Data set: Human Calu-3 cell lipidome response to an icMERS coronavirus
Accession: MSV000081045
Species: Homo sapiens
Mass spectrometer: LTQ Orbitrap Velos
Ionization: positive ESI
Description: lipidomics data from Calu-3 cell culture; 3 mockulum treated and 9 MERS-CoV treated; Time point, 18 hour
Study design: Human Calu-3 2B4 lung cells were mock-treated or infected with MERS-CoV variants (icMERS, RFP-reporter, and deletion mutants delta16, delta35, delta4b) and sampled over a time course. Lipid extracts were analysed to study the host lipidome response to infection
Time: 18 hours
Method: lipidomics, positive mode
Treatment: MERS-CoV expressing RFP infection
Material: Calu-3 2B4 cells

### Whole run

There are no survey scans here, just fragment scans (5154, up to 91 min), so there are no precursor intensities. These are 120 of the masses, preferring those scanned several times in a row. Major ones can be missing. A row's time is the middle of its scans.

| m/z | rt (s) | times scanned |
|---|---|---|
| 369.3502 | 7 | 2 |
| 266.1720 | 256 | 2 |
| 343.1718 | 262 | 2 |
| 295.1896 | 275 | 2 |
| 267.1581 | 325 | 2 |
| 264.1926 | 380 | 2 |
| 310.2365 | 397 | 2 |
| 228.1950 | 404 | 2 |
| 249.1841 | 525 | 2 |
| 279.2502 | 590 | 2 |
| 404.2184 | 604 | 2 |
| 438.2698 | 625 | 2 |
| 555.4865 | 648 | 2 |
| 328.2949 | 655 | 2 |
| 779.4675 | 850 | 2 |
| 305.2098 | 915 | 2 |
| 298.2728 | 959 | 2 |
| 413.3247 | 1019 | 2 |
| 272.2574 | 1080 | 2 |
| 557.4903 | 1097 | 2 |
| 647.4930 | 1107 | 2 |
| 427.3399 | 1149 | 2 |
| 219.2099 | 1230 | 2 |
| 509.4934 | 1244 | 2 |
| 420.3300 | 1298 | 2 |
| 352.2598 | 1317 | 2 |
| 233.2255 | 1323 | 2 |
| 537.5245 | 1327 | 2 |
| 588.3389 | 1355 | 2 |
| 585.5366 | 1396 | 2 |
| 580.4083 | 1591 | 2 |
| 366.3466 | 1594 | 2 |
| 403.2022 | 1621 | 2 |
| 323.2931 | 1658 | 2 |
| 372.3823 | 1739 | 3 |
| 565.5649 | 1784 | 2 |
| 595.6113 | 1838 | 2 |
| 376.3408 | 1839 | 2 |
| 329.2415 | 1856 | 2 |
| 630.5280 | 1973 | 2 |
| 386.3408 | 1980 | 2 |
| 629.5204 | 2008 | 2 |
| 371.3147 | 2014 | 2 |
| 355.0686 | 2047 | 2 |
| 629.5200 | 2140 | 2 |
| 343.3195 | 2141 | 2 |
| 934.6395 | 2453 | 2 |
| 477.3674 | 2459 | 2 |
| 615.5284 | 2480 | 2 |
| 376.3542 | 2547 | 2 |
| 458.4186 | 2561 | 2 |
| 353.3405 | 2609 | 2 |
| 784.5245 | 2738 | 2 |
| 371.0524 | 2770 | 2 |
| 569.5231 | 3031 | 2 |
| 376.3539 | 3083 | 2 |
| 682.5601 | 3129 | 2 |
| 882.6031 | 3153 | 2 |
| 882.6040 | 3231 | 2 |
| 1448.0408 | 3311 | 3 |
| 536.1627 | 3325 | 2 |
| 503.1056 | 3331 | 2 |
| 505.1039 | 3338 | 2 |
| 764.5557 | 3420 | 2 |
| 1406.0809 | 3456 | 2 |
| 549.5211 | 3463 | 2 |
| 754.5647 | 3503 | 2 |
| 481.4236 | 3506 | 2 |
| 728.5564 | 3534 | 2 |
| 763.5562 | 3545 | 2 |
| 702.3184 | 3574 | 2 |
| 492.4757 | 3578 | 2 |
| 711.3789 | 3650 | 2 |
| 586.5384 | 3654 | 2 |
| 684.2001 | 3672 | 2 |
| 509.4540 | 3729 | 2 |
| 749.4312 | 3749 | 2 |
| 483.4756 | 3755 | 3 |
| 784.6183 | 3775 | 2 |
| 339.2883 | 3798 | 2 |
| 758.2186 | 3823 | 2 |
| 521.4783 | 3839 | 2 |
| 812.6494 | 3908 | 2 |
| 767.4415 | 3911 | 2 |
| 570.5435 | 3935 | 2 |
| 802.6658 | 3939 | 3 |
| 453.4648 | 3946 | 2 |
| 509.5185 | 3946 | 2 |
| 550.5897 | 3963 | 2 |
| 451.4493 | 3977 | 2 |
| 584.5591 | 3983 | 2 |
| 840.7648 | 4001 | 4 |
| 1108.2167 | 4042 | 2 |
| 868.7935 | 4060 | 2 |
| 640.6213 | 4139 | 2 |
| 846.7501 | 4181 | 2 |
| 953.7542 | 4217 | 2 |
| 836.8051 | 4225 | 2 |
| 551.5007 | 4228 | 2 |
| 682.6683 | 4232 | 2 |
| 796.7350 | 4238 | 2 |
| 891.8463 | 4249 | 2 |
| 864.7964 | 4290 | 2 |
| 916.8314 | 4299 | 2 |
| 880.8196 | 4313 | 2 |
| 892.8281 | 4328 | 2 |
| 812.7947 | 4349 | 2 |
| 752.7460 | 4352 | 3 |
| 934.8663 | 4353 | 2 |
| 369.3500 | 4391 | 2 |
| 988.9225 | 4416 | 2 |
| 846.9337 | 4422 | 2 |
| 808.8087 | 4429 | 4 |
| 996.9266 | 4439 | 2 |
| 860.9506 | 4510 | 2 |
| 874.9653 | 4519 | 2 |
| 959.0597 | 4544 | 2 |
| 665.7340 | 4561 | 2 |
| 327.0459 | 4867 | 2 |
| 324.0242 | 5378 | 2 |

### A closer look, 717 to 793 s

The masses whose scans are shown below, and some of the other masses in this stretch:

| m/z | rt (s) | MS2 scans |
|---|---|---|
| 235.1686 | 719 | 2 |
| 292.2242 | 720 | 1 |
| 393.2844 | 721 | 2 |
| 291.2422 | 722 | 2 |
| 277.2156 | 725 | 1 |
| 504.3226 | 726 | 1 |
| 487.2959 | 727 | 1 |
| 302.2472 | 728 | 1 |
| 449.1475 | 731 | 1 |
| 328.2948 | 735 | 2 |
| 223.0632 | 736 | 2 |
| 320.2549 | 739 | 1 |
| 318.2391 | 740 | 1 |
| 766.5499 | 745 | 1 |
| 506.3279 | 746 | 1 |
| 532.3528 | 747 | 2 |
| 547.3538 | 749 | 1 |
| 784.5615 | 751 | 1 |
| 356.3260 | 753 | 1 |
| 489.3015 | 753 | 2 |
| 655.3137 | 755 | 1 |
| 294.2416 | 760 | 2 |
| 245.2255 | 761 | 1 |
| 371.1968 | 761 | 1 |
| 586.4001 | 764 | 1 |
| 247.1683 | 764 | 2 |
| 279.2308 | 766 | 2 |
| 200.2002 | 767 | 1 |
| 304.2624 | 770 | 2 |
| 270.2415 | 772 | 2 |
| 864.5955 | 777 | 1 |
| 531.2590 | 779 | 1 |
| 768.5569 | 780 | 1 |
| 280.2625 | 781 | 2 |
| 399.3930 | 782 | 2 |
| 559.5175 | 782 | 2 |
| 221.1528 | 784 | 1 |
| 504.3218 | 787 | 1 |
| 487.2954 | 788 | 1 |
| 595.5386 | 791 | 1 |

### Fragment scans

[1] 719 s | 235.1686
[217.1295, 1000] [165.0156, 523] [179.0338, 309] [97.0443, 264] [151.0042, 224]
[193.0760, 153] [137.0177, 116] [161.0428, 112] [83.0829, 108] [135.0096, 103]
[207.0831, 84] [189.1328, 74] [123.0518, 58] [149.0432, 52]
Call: Composition C15H23O2+; not identified further. A better scan would help confirm this. Some main peaks are unassigned, so the spectrum may be mixed.

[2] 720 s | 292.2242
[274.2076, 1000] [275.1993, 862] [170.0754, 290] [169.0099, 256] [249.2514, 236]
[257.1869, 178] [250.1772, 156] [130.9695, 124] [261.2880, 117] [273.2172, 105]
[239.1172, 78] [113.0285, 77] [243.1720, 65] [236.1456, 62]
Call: Ion formula probably C16H31NNaO2+. This ion alone may not settle the call. Some main peaks are unassigned, so the spectrum may be mixed.

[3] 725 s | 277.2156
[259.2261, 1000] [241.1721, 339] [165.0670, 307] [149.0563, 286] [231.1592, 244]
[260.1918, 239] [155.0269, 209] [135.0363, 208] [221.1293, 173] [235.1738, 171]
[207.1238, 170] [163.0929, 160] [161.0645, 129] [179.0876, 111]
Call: Composition C18H29O2+; not identified further. A better scan would help confirm this. Some main peaks are unassigned, so the spectrum may be mixed.

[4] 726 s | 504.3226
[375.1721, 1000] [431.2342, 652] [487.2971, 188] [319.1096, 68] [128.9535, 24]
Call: Ion formula probably C29H47NO4P+. (p = 0.59).
Ranked candidates for C29H43O4P [M+NH4]+:
  CC(C)(C)c1cc2c(c(C(C)(C)C)c1)OP(=O)(O)Oc1c(cc(C(C)(C)C)cc1C(C)(C)C)C2: 47%
  not listed: 53%
Annotated peaks:
  319.1096: C17H20O4P+
  375.1721: C21H28O4P+
  431.2342: C25H36O4P+
  487.2971: C29H44O4P+

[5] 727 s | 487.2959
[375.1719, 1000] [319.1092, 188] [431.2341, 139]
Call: Tentatively CC(C)(C)c1cc2c(c(C(C)(C)C)c1)OP(=O)(O)Oc1c(cc(C(C)(C)C)cc1C(C)(C)C)C2 (C29H43O4P, [M+H]+). (p = 0.53).
Ranked candidates for C29H43O4P [M+H]+:
  CC(C)(C)c1cc2c(c(C(C)(C)C)c1)OP(=O)(O)Oc1c(cc(C(C)(C)C)cc1C(C)(C)C)C2: 53%
  CC(C)(C)c1ccc2c(C(C)(C)C)c1Cc1c(C(C)(C)C)ccc(c1C(C)(C)C)OP(=O)(O)O2: 4%
  COP1(=O)Oc2c(cc(C(C)(C)C)cc2C(C)(C)C)-c2cc(C(C)(C)C)cc(C(C)(C)C)c2O1: 4%
  CC(C)(C)c1cc2c(c(C(C)(C)C)c1)Cc1c(cc(C(C)(C)C)cc1C(C)(C)C)OP(=O)(O)O2: 4%
  not listed: 35%
Annotated peaks:
  319.1092: C17H20O4P+
  375.1719: C21H28O4P+
  431.2341: C25H36O4P+

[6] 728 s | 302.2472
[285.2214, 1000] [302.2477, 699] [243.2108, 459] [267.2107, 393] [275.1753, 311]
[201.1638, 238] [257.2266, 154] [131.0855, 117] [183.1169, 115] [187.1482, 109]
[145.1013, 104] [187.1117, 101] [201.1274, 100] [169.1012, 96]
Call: Composition C20H32NO+; not identified further. (p = 0.99).
Annotated peaks:
  131.0855: C10H11+
  145.1013: C11H13+
  187.1117: C13H15O+
  187.1482: C14H19+
  201.1274: C14H17O+
  201.1638: C15H21+
  243.2108: C18H27+
  257.2266: C19H29+
  267.2107: C20H27+
  285.2214: C20H29O+
  302.2477: precursor

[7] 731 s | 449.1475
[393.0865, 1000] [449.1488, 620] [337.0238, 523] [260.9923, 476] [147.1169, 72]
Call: Losses from the precursor: C4H8 to 393.0865. Low-mass fragments fit 147.1169 C11H15+. Ranked ion formulas (unconfirmed): C19H31O8P2+, score 0.42. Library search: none.

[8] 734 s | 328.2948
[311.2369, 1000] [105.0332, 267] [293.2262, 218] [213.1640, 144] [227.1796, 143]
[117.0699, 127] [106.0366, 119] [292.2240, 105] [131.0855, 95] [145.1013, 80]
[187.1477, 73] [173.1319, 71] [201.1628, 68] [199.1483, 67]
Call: Ion formula probably C18H38N3O2+. A better scan would help confirm this.

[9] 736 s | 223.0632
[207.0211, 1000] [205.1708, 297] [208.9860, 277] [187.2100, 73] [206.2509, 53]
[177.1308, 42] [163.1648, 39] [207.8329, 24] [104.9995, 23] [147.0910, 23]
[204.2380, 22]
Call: Likely siloxane background ion. A better scan would help confirm this. (p = 0.93)

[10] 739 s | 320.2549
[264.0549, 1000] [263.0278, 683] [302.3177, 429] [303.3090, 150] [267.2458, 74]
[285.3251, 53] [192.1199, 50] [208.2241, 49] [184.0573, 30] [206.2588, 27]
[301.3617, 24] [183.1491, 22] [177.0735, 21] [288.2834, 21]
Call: Ion formula probably C18H35NNaO2+. This ion alone may not settle the call. Some main peaks are unassigned, so the spectrum may be mixed.

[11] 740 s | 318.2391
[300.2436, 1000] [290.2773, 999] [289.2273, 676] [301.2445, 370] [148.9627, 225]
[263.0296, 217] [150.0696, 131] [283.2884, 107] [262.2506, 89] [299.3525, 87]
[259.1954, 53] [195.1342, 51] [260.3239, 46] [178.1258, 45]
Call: Composition C18H33NNaO2+; not identified further. This ion alone may not settle the call. Some main peaks are unassigned, so the spectrum may be mixed.

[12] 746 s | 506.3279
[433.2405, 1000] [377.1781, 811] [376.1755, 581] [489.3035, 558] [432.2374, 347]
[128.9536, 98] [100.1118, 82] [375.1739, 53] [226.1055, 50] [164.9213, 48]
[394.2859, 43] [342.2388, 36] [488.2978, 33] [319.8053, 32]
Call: Losses from the precursor: NH3 to 489.3035. Low-mass fragments fit 100.1118 C6H14N+. No formula scored well. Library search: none.

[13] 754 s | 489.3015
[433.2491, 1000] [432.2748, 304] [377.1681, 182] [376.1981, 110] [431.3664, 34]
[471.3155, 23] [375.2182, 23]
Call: Ion formula probably C29H44O4P+. The selected precursor is its M+2 isotope peak. (p = 0.53)

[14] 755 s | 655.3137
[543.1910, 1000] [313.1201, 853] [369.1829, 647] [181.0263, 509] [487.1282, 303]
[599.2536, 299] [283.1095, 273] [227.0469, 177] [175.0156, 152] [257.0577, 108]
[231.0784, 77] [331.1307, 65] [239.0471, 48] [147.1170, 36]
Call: Losses from the precursor: C4H8 to 599.2536. Ranked ion formulas (unconfirmed): C40H44N2NaO5+, score 0.15. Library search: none.

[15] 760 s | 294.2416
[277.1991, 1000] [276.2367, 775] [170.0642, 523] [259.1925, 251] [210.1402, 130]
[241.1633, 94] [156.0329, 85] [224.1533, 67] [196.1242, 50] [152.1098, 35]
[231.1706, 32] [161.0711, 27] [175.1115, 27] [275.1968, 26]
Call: Ion formula probably C18H32NO2+. A better scan would help confirm this. Some main peaks are unassigned, so the spectrum may be mixed.

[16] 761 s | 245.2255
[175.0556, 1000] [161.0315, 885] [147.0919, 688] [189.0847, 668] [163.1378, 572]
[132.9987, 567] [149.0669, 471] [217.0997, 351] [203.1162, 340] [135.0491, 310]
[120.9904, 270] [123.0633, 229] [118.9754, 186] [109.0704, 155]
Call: Composition C18H29+; not identified further. A better scan would help confirm this. Some main peaks are unassigned, so the spectrum may be mixed.

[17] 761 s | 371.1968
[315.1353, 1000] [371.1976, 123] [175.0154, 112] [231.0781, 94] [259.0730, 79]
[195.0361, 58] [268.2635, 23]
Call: Losses from the precursor: C4H8 to 315.1353. Ranked ion formulas (unconfirmed): C19H32O5P+, score 0.42. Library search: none.

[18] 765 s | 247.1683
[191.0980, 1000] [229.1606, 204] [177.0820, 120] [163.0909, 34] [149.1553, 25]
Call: Composition C16H23O2+; not identified further. A better scan would help confirm this. Some main peaks are unassigned, so the spectrum may be mixed.

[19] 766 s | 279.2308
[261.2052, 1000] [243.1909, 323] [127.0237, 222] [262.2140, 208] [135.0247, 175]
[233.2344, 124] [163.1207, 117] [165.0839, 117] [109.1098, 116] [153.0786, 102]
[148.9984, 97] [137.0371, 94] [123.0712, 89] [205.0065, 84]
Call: Composition C18H31O2+; not identified further. A better scan would help confirm this. Some main peaks are unassigned, so the spectrum may be mixed.

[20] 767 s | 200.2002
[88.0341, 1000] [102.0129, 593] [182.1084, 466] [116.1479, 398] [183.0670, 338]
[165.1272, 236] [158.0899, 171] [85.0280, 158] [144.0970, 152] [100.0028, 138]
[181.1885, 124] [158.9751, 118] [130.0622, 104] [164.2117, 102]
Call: Ion formula probably C12H26NO+. Some main peaks are unassigned, so the spectrum may be mixed.

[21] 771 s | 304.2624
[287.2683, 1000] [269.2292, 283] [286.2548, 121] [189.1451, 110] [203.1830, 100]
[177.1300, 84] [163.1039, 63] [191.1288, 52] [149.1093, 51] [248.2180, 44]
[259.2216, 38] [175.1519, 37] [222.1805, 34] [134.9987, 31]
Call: Ion formula probably C20H34NO+. Some main peaks are unassigned, so the spectrum may be mixed.

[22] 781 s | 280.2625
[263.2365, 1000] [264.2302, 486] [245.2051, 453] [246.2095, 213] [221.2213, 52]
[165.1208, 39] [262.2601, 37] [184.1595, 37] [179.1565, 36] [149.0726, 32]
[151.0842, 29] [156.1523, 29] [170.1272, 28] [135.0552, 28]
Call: Composition C18H34NO+; not identified further.

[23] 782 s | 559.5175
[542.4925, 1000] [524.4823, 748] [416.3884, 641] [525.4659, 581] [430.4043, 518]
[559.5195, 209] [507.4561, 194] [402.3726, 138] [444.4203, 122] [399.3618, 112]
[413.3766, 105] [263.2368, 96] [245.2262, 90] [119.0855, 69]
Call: Ion formula probably C36H67N2O2+. (p = 0.81).
Annotated peaks:
  119.0855: C9H11+
  245.2262: C18H29+
  263.2368: C18H31O+
  399.3618: C28H47O+
  402.3726: C27H48NO+
  413.3766: C29H49O+
  416.3884: C28H50NO+
  430.4043: C29H52NO+
  444.4203: C30H54NO+
  524.4823: C36H62NO+
  542.4925: C36H64NO2+
  559.5195: precursor

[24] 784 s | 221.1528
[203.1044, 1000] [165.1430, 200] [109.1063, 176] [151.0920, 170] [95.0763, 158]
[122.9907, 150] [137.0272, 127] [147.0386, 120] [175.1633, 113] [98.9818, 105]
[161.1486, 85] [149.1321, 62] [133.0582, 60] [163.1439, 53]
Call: Composition C14H21O2+; not identified further. A better scan would help confirm this. Some main peaks are unassigned, so the spectrum may be mixed.

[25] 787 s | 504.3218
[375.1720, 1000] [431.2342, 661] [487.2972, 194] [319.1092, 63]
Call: Ion formula probably C29H47NO4P+. (p = 0.59).
Ranked candidates for C29H43O4P [M+NH4]+:
  CC(C)(C)c1cc2c(c(C(C)(C)C)c1)OP(=O)(O)Oc1c(cc(C(C)(C)C)cc1C(C)(C)C)C2: 47%
  not listed: 53%
Annotated peaks:
  319.1092: C17H20O4P+
  375.1720: C21H28O4P+
  431.2342: C25H36O4P+
  487.2972: C29H44O4P+

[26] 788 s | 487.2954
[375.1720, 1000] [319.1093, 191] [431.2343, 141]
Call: Tentatively CC(C)(C)c1cc2c(c(C(C)(C)C)c1)OP(=O)(O)Oc1c(cc(C(C)(C)C)cc1C(C)(C)C)C2 (C29H43O4P, [M+H]+). (p = 0.54). Class: Organic phosphoric acids and derivatives.
Ranked candidates for C29H43O4P [M+H]+:
  CC(C)(C)c1cc2c(c(C(C)(C)C)c1)OP(=O)(O)Oc1c(cc(C(C)(C)C)cc1C(C)(C)C)C2: 54%
  CC(C)(C)c1ccc2c(C(C)(C)C)c1Cc1c(C(C)(C)C)ccc(c1C(C)(C)C)OP(=O)(O)O2: 4%
  COP1(=O)Oc2c(cc(C(C)(C)C)cc2C(C)(C)C)-c2cc(C(C)(C)C)cc(C(C)(C)C)c2O1: 4%
  CC(C)(C)c1cc2c(c(C(C)(C)C)c1)Cc1c(cc(C(C)(C)C)cc1C(C)(C)C)OP(=O)(O)O2: 4%
  not listed: 34%
Annotated peaks:
  319.1093: C17H20O4P+
  375.1720: C21H28O4P+
  431.2343: C25H36O4P+

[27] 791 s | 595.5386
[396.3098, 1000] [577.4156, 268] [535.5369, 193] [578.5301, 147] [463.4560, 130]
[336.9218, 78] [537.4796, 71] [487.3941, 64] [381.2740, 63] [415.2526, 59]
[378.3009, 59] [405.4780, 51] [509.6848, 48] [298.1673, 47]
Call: Ranked ion formulas (unconfirmed): C36H71N2O4+, score 0.12. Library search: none.

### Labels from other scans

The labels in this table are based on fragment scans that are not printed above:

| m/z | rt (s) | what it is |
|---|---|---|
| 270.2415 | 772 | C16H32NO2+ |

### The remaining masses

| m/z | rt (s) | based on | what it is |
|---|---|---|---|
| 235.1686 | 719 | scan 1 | probably C15H23O2+ (the spectrum may be mixed) |
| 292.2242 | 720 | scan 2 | tentatively C16H31NNaO2+ (the spectrum may be mixed) |
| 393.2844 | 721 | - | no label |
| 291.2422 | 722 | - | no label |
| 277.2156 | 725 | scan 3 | probably C18H29O2+ (the spectrum may be mixed) |
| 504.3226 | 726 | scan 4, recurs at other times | tentatively C29H47NO4P+ (perhaps background, or a peak's tail) |
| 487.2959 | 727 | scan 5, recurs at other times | tentatively CC(C)(C)c1cc2c(c(C(C)(C)C)c1)OP(=O)(O)Oc1c(cc(C(C)(C)C)cc1C(C)(C)C)C2, C29H43O4P [M+H]+, usually a lab contaminant (perhaps background, or a peak's tail) |
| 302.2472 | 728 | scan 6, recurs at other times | C20H32NO+ (perhaps background, or a peak's tail) |
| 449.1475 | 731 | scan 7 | no label |
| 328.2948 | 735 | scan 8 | tentatively C18H38N3O2+ |
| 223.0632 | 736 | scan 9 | probably a siloxane background ion |
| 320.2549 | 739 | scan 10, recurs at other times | tentatively C18H35NNaO2+ (the spectrum may be mixed) (perhaps background, or a peak's tail) |
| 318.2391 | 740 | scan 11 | probably C18H33NNaO2+ (the spectrum may be mixed) |
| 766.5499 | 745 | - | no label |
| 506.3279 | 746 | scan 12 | no label |
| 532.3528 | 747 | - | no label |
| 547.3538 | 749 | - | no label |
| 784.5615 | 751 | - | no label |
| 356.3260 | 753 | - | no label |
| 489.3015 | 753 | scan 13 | perhaps an isotope peak of C29H44O4P+ |
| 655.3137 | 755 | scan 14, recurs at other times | no label (perhaps background, or a peak's tail) |
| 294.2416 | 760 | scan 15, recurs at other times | tentatively C18H32NO2+ (the spectrum may be mixed) (perhaps background, or a peak's tail) |
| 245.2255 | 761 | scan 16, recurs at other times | probably C18H29+ (the spectrum may be mixed) (perhaps background, or a peak's tail) |
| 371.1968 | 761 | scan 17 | no label |
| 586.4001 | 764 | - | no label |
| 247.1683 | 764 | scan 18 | probably C16H23O2+ (the spectrum may be mixed) |
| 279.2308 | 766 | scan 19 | probably C18H31O2+ (the spectrum may be mixed) |
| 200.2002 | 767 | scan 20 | tentatively C12H26NO+ (the spectrum may be mixed) |
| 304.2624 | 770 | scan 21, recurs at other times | tentatively C20H34NO+ (the spectrum may be mixed) (perhaps background, or a peak's tail) |
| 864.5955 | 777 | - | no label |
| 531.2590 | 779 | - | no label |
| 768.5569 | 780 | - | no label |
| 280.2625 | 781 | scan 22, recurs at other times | probably C18H34NO+ (perhaps background, or a peak's tail) |
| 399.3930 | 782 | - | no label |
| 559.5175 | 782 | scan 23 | tentatively C36H67N2O2+ |
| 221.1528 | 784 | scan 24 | probably C14H21O2+ (the spectrum may be mixed) |
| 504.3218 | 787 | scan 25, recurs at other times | tentatively C29H47NO4P+ (perhaps background, or a peak's tail) |
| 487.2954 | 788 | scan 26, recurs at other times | tentatively CC(C)(C)c1cc2c(c(C(C)(C)C)c1)OP(=O)(O)Oc1c(cc(C(C)(C)C)cc1C(C)(C)C)C2, C29H43O4P [M+H]+, usually a lab contaminant (perhaps background, or a peak's tail) |
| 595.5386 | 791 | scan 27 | no label |